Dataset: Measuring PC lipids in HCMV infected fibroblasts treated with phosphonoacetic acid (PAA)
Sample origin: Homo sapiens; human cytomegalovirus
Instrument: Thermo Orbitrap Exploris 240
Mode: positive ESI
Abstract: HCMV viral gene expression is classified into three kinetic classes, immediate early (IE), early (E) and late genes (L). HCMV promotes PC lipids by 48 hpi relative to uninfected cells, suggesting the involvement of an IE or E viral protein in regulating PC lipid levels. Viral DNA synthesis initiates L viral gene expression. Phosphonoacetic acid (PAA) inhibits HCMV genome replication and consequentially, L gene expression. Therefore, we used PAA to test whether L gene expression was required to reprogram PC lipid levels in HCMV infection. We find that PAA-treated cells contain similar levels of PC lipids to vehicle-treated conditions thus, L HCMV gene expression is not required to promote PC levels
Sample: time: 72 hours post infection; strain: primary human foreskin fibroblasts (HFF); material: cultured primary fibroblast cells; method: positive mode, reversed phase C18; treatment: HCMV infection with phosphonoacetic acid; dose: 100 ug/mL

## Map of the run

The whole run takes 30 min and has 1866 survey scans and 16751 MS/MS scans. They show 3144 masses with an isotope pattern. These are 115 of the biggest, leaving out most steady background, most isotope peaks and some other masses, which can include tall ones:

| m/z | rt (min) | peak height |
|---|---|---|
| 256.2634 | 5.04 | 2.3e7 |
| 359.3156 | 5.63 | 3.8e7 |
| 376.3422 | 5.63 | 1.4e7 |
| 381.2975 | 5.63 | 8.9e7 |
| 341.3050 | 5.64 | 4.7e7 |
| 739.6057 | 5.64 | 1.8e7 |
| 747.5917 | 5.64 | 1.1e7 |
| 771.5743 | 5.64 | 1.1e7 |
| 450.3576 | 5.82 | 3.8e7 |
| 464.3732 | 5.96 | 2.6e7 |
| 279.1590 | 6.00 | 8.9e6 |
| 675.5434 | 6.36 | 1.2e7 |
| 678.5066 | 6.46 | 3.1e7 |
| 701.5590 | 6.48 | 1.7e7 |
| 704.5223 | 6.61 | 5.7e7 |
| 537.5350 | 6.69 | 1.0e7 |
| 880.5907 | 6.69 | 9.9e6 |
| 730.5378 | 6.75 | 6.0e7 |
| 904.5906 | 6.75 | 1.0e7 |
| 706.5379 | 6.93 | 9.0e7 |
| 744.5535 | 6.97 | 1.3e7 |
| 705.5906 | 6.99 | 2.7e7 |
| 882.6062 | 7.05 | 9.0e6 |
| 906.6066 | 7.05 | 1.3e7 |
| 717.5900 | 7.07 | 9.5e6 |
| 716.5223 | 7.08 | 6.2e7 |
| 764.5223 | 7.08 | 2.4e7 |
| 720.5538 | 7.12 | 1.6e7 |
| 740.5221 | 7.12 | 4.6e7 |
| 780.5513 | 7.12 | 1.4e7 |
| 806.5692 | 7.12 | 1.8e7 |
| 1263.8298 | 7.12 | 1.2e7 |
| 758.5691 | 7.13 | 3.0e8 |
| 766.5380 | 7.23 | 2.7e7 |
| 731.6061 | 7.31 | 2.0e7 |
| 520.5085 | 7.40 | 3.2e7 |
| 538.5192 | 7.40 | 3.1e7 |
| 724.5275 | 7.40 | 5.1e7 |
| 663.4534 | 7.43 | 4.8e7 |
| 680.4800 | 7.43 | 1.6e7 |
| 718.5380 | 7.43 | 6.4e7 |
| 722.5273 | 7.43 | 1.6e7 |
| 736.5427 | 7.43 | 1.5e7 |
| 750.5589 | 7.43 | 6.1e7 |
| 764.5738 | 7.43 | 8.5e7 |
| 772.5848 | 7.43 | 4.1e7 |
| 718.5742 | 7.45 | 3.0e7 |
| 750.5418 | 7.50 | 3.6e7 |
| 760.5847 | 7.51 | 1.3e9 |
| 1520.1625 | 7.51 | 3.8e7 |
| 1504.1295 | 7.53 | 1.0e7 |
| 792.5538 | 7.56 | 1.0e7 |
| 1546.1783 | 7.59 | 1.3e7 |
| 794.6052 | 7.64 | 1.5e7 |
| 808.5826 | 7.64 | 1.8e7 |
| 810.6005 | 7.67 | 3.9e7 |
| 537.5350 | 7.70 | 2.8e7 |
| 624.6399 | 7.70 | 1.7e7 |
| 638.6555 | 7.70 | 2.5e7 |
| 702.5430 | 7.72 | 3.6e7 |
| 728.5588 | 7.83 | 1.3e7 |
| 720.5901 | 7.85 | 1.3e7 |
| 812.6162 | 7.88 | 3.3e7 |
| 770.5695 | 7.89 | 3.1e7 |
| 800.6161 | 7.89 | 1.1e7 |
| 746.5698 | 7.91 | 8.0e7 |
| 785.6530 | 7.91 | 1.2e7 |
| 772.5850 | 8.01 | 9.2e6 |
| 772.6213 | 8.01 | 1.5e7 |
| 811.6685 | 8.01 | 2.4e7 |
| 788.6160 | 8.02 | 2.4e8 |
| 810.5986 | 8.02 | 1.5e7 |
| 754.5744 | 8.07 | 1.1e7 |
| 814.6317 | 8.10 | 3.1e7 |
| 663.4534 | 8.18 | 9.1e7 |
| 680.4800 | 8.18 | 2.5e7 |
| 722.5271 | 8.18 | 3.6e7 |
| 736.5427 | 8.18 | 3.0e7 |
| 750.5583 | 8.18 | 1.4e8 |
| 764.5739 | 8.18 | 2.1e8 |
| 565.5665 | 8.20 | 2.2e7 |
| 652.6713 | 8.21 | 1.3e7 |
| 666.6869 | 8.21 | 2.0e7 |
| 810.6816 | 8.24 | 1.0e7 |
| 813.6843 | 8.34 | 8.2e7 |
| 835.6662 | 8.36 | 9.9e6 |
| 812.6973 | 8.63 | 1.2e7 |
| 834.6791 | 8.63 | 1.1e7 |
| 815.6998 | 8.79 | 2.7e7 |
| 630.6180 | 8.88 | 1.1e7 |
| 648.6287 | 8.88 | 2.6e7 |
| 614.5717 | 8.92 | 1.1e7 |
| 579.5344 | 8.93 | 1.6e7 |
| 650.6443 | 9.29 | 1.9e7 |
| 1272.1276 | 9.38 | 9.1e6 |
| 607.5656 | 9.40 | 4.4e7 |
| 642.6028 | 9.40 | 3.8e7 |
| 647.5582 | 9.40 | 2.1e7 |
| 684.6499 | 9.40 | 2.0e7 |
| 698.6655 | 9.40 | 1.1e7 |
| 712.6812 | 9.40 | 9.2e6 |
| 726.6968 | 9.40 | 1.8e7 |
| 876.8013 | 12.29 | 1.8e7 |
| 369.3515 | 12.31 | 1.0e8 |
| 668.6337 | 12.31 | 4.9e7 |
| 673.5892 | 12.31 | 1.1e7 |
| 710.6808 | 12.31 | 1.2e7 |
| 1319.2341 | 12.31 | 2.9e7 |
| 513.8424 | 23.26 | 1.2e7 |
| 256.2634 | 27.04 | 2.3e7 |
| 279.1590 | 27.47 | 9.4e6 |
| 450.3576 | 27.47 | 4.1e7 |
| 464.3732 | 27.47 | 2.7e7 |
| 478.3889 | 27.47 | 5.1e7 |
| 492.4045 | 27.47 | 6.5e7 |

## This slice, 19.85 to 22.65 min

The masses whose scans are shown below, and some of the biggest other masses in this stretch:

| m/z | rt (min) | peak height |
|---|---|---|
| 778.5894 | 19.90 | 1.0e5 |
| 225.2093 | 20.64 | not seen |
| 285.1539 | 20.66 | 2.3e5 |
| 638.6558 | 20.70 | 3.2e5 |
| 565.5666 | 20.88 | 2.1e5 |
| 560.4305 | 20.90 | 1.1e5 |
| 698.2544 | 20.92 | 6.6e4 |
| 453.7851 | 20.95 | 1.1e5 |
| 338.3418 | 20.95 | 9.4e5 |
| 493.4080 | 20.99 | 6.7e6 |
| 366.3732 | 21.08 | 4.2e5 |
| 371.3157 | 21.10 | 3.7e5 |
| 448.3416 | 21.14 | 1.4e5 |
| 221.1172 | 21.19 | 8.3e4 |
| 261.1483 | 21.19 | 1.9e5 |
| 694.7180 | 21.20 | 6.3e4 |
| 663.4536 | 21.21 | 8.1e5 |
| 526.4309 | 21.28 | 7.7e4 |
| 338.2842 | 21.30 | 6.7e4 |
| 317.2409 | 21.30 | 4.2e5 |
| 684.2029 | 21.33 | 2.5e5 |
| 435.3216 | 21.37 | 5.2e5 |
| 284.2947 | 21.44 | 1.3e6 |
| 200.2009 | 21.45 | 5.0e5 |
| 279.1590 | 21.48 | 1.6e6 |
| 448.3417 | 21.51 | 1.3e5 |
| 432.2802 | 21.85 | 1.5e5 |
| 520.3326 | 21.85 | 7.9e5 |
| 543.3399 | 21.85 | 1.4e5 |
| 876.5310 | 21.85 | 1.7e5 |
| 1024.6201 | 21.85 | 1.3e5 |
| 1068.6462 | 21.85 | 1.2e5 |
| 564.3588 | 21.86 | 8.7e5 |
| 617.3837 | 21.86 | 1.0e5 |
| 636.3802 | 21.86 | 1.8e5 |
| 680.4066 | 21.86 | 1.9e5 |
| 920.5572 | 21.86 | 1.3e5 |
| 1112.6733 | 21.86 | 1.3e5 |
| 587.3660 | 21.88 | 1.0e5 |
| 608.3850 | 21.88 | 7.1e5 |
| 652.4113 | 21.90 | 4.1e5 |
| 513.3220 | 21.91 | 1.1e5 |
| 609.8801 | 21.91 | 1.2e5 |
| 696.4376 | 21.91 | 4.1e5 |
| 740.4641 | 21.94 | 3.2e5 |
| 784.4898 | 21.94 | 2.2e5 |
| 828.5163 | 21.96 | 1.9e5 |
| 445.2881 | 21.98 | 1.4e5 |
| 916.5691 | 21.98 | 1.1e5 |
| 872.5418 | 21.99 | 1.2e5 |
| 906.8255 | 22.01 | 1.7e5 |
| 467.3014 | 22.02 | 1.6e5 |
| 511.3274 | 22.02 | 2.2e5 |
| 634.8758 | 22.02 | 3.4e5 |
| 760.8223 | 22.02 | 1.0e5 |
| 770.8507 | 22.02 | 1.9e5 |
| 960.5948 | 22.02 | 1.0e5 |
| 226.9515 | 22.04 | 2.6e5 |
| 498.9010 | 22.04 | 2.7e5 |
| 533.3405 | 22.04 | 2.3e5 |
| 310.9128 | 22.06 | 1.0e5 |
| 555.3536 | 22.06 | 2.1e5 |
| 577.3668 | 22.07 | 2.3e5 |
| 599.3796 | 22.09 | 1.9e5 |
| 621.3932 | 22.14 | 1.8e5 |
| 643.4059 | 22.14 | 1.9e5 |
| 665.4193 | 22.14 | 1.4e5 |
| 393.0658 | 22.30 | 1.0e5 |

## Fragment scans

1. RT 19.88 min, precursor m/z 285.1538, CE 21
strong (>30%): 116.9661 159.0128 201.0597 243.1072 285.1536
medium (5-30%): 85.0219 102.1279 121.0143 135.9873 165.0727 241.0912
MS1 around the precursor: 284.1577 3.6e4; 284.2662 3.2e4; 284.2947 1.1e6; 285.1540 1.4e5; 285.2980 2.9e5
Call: Mass differences fit C3H6 to 243.1072. The spectrum may be mixed.

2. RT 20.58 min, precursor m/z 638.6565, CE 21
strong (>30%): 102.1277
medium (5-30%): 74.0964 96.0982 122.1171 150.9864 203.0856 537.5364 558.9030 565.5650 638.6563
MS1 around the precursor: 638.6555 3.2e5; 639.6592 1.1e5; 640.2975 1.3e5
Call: Ranked ion formulas (unconfirmed): C40H84N3O2+ 0.36.

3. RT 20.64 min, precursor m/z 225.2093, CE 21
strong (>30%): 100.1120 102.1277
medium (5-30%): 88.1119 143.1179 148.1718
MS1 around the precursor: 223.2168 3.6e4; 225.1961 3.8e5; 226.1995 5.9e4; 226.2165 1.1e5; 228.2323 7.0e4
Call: No confident match or formula.

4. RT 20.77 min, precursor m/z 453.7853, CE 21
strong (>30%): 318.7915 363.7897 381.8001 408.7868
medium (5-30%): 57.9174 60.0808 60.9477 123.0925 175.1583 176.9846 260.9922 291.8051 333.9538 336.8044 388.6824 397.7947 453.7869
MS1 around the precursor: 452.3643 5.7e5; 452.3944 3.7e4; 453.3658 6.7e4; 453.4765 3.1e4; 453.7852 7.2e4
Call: Likely inorganic or metal-containing ion. The spectrum may be mixed.

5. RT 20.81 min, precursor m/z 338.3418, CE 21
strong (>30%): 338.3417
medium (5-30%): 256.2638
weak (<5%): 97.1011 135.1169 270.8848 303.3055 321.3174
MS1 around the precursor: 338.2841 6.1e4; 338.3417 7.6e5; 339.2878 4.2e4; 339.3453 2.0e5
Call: Likely formula C22H43NO ([M+H]+, ion C22H44NO+).
Ranked candidates for C22H43NO [M+H]+: 0.11 N-cyclohexylhexadecanamide, CCCCCCCCCCCCCCCC(=O)NC1CCCCC1; 0.89 other
Peaks: 97.1011: C7H13+; 135.1169: C10H15+; 256.2638: C16H34NO+ (C6H10 lost); 303.3055: C22H39+ (H2O + NH3 lost); 338.3417: precursor

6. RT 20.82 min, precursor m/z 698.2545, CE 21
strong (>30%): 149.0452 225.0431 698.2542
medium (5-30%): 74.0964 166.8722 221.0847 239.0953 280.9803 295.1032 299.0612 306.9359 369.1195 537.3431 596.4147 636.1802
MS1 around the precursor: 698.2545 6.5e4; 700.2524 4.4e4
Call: Likely siloxane background ion. A better scan would help confirm this.

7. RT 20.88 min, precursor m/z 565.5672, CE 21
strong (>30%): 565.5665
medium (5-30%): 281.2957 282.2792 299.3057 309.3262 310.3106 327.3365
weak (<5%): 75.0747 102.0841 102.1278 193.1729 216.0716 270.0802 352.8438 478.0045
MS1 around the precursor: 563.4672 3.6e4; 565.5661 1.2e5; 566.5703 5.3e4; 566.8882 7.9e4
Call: Likely N-[2-(hexadecanoylamino)ethyl]octadecanamide, CCCCCCCCCCCCCCCCCC(=O)NCCNC(=O)CCCCCCCCCCCCCCC or a close isomer (C36H72N2O2, [M+H]+).
Peaks: 102.1278: C6H16N+; 281.2957: C18H37N2+; 282.2792: C18H36NO+; 299.3057: C18H39N2O+; 309.3262: C20H41N2+; 310.3106: C20H40NO+; 327.3365: C20H43N2O+; 565.5665: precursor

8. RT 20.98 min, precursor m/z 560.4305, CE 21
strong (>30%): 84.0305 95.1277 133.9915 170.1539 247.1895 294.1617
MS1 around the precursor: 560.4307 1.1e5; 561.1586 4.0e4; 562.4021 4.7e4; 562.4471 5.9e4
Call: Tentative composition C34H58NO5+. A better scan would help confirm this.
Peaks: 170.1539: C10H20NO+; 247.1895: C13H27O4+; 294.1617: C20H22O2+•

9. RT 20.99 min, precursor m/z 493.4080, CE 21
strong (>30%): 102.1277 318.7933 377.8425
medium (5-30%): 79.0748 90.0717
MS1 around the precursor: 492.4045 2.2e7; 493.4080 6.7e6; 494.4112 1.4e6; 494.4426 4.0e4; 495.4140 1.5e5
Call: Tentative composition C30H54NO4+. What was isolated is the M+1 isotope of that ion.

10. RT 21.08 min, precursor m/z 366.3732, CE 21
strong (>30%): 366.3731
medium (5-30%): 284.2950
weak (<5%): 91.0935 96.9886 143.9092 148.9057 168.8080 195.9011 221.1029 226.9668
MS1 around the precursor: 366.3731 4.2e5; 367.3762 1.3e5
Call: Tentative composition C24H48NO+.
Ranked candidates for C24H47NO [M+H]+: 0.12 N-cyclohexyloctadecanamide, CCCCCCCCCCCCCCCCCC(=O)NC1CCCCC1; 0.88 other
Peaks: 284.2950: C18H38NO+ (C6H10 lost); 366.3731: precursor

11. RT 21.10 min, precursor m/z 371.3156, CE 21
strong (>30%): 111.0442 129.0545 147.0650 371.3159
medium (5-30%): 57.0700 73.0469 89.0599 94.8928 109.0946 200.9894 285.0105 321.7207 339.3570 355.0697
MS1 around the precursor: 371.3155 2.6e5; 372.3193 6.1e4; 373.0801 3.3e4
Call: [M+H]+ of C22H42O4; best candidate, uncertain: Di(2-ethylhexyl) adipate, CCCCC(CC)COC(=O)CCCCC(=O)OCC(CC)CCCC. Class: Fatty Acyls.
Ranked candidates for C22H42O4 [M+H]+: 0.70 Di(2-ethylhexyl) adipate, CCCCC(CC)COC(=O)CCCCC(=O)OCC(CC)CCCC; 0.07 Dioctyl adipate, CCCCCCCCOC(=O)CCCCC(=O)OCCCCCCCC; 0.23 other
Peaks: 57.0700: C4H9+; 111.0442: C6H7O2+; 129.0545: C6H9O3+; 147.0650: C6H11O4+; 371.3159: precursor

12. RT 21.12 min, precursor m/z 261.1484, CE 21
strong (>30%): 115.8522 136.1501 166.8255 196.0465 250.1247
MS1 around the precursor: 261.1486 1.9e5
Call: Tentative composition C16H21O3+. A better scan would help confirm this.

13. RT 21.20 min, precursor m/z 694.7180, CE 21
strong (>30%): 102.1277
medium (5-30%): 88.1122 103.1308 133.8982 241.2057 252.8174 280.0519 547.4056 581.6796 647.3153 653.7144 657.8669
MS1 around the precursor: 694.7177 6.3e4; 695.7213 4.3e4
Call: No confident match or formula.

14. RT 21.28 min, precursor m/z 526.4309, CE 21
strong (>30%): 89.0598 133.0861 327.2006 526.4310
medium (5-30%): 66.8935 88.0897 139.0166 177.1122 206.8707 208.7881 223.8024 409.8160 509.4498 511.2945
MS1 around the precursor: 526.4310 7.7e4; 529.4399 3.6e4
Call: Ion formula C27H60NO8+; adduct and structure open. A better scan would help confirm this.

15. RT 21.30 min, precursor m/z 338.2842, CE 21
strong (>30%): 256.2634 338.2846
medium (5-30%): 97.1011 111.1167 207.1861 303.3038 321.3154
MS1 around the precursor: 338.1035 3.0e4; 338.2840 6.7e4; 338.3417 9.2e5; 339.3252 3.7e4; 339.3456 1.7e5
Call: No confident match or formula. The spectrum may be mixed.

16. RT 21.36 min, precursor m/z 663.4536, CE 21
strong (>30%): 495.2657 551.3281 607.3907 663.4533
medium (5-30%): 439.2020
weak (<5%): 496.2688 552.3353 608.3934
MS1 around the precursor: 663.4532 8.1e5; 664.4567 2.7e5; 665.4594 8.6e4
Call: [M+H]+ of C42H63O4P, probably Tris(2,4-di-tert-butylphenyl)phosphate, CC(C)(C)c1ccc(OP(=O)(Oc2ccc(C(C)(C)C)cc2C(C)(C)C)Oc2ccc(C(C)(C)C)cc2C(C)(C)C)c(C(C)(C)C)c1. Class: Organic phosphoric acids and derivatives.
Ranked candidates for C42H63O4P [M+H]+: 0.81 Tris(2,4-di-tert-butylphenyl)phosphate, CC(C)(C)c1ccc(OP(=O)(Oc2ccc(C(C)(C)C)cc2C(C)(C)C)Oc2ccc(C(C)(C)C)cc2C(C)(C)C)c(C(C)(C)C)c1; 0.19 other
Peaks: 439.2020: C26H32O4P+; 495.2657: C30H40O4P+ (C12H24 lost); 551.3281: C34H48O4P+ (C8H16 lost); 607.3907: C38H56O4P+ (C4H8 lost); 663.4533: precursor

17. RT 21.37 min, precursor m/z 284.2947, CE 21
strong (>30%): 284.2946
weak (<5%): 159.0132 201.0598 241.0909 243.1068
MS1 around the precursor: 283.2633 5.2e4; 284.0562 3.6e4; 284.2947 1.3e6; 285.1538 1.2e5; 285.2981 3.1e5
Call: Tentative composition C18H38NO+. A better scan would help confirm this.

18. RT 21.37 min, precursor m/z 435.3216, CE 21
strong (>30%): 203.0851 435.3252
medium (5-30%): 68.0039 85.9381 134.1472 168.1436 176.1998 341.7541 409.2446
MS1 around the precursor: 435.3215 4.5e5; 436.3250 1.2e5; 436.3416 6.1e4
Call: Ranked ion formulas (unconfirmed): C25H43N2O4+ 0.19.

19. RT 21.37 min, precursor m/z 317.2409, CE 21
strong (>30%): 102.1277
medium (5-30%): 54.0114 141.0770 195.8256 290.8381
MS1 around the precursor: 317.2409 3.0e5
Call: No annotation.

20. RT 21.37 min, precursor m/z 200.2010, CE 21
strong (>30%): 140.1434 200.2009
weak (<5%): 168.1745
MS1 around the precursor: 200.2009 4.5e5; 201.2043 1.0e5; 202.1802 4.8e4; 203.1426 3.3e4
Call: Likely formula C12H25NO ([M+H]+, ion C12H26NO+).
Peaks: 140.1434: C9H18N+ (C3H8O lost); 200.2009: precursor

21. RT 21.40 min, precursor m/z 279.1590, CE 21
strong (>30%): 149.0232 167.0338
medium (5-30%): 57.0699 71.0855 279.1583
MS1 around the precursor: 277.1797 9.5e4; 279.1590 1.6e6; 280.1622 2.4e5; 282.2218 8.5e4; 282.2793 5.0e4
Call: [M+H]+ of C16H22O4; best candidate, uncertain: MEHP, CCCCC(CC)COC(=O)c1ccccc1C(=O)O. Class: Benzene and substituted derivatives.
Ranked candidates for C16H22O4 [M+H]+: 0.67 MEHP, CCCCC(CC)COC(=O)c1ccccc1C(=O)O; 0.04 Octyl hydrogen phthalate, CCCCCCCCOC(=O)c1ccccc1C(=O)O; 0.29 other
Peaks: 57.0699: C4H9+; 71.0855: C5H11+; 149.0232: C8H5O3+ (C8H18O lost); 167.0338: C8H7O4+ (C8H16 lost); 279.1583: precursor

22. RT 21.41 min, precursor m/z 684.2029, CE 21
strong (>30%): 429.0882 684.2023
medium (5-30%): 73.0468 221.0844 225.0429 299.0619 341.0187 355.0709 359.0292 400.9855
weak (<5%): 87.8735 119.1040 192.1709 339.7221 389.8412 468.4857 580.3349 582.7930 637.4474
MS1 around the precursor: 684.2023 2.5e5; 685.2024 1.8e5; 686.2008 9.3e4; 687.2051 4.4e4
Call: Likely siloxane background ion.

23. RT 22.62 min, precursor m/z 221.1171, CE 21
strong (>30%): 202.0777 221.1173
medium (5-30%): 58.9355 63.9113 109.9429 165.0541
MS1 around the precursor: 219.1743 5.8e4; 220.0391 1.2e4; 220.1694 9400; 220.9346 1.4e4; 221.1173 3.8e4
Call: Tentative composition C13H17O3+. A better scan would help confirm this.

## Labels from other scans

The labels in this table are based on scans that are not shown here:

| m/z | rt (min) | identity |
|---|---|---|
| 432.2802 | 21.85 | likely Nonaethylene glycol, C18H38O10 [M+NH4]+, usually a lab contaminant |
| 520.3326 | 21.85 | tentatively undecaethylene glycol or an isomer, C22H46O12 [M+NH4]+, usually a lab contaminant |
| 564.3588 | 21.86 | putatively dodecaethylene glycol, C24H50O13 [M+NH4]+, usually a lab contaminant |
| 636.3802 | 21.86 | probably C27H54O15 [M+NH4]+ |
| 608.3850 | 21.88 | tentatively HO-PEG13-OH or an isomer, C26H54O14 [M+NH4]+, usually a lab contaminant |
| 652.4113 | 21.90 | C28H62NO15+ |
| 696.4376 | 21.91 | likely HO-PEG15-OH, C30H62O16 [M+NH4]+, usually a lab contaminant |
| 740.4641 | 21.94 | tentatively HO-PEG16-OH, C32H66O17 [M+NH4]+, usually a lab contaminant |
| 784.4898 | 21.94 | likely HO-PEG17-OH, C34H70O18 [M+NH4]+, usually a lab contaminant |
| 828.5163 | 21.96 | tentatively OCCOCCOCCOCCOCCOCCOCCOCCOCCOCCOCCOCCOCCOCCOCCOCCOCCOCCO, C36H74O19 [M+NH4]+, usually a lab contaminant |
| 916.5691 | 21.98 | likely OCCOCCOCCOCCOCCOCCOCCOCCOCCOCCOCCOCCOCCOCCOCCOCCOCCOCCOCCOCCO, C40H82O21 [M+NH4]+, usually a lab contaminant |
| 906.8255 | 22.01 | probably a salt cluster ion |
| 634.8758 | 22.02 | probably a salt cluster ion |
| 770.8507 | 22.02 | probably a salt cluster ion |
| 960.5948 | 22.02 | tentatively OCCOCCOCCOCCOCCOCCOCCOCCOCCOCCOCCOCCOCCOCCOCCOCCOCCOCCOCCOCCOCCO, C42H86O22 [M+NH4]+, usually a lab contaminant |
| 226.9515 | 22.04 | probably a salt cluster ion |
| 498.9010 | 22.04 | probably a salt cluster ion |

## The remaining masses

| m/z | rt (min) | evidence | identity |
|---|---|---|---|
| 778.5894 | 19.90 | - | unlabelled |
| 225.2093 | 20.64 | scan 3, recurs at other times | unlabelled (perhaps background, or a peak's tail) |
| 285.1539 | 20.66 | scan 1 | unlabelled |
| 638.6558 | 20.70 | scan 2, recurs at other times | unlabelled (perhaps background, or a peak's tail) |
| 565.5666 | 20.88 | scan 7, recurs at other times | likely N-[2-(hexadecanoylamino)ethyl]octadecanamide or an isomer, C36H72N2O2 [M+H]+, usually a lab contaminant (perhaps background, or a peak's tail) |
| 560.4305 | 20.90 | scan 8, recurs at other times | tentatively C34H58NO5+ (perhaps background, or a peak's tail) |
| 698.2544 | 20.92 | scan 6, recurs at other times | probably a siloxane background ion (perhaps background, or a peak's tail) |
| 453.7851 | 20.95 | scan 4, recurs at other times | probably an inorganic or metal-containing ion (perhaps background, or a peak's tail) |
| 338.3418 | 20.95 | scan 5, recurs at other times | probably C22H43NO [M+H]+ (perhaps background, or a peak's tail) |
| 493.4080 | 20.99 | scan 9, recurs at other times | perhaps an isotope peak of C30H54NO4+ (perhaps background, or a peak's tail) |
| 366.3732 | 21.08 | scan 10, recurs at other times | tentatively C24H48NO+ (perhaps background, or a peak's tail) |
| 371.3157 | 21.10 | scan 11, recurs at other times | tentatively Di(2-ethylhexyl) adipate, C22H42O4 [M+H]+, usually a lab contaminant (perhaps background, or a peak's tail) |
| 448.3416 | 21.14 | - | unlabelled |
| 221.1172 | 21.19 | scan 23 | tentatively C13H17O3+ |
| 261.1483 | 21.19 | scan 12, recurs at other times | tentatively C16H21O3+ (perhaps background, or a peak's tail) |
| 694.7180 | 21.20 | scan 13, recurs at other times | unlabelled (perhaps background, or a peak's tail) |
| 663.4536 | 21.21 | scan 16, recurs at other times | likely Tris(2,4-di-tert-butylphenyl)phosphate, C42H63O4P [M+H]+, usually a lab contaminant (perhaps background, or a peak's tail) |
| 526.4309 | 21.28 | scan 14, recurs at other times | probably C27H60NO8+ (perhaps background, or a peak's tail) |
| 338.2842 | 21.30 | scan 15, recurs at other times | unlabelled (perhaps background, or a peak's tail) |
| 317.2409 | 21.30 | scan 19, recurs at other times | unlabelled (perhaps background, or a peak's tail) |
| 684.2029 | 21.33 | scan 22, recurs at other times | probably a siloxane background ion (perhaps background, or a peak's tail) |
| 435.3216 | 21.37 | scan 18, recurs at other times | unlabelled (perhaps background, or a peak's tail) |
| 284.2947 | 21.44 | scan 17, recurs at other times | tentatively C18H38NO+ (perhaps background, or a peak's tail) |
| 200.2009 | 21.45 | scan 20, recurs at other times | probably C12H25NO [M+H]+ (perhaps background, or a peak's tail) |
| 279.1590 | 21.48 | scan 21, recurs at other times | tentatively MEHP, C16H22O4 [M+H]+, usually a lab contaminant (perhaps background, or a peak's tail) |
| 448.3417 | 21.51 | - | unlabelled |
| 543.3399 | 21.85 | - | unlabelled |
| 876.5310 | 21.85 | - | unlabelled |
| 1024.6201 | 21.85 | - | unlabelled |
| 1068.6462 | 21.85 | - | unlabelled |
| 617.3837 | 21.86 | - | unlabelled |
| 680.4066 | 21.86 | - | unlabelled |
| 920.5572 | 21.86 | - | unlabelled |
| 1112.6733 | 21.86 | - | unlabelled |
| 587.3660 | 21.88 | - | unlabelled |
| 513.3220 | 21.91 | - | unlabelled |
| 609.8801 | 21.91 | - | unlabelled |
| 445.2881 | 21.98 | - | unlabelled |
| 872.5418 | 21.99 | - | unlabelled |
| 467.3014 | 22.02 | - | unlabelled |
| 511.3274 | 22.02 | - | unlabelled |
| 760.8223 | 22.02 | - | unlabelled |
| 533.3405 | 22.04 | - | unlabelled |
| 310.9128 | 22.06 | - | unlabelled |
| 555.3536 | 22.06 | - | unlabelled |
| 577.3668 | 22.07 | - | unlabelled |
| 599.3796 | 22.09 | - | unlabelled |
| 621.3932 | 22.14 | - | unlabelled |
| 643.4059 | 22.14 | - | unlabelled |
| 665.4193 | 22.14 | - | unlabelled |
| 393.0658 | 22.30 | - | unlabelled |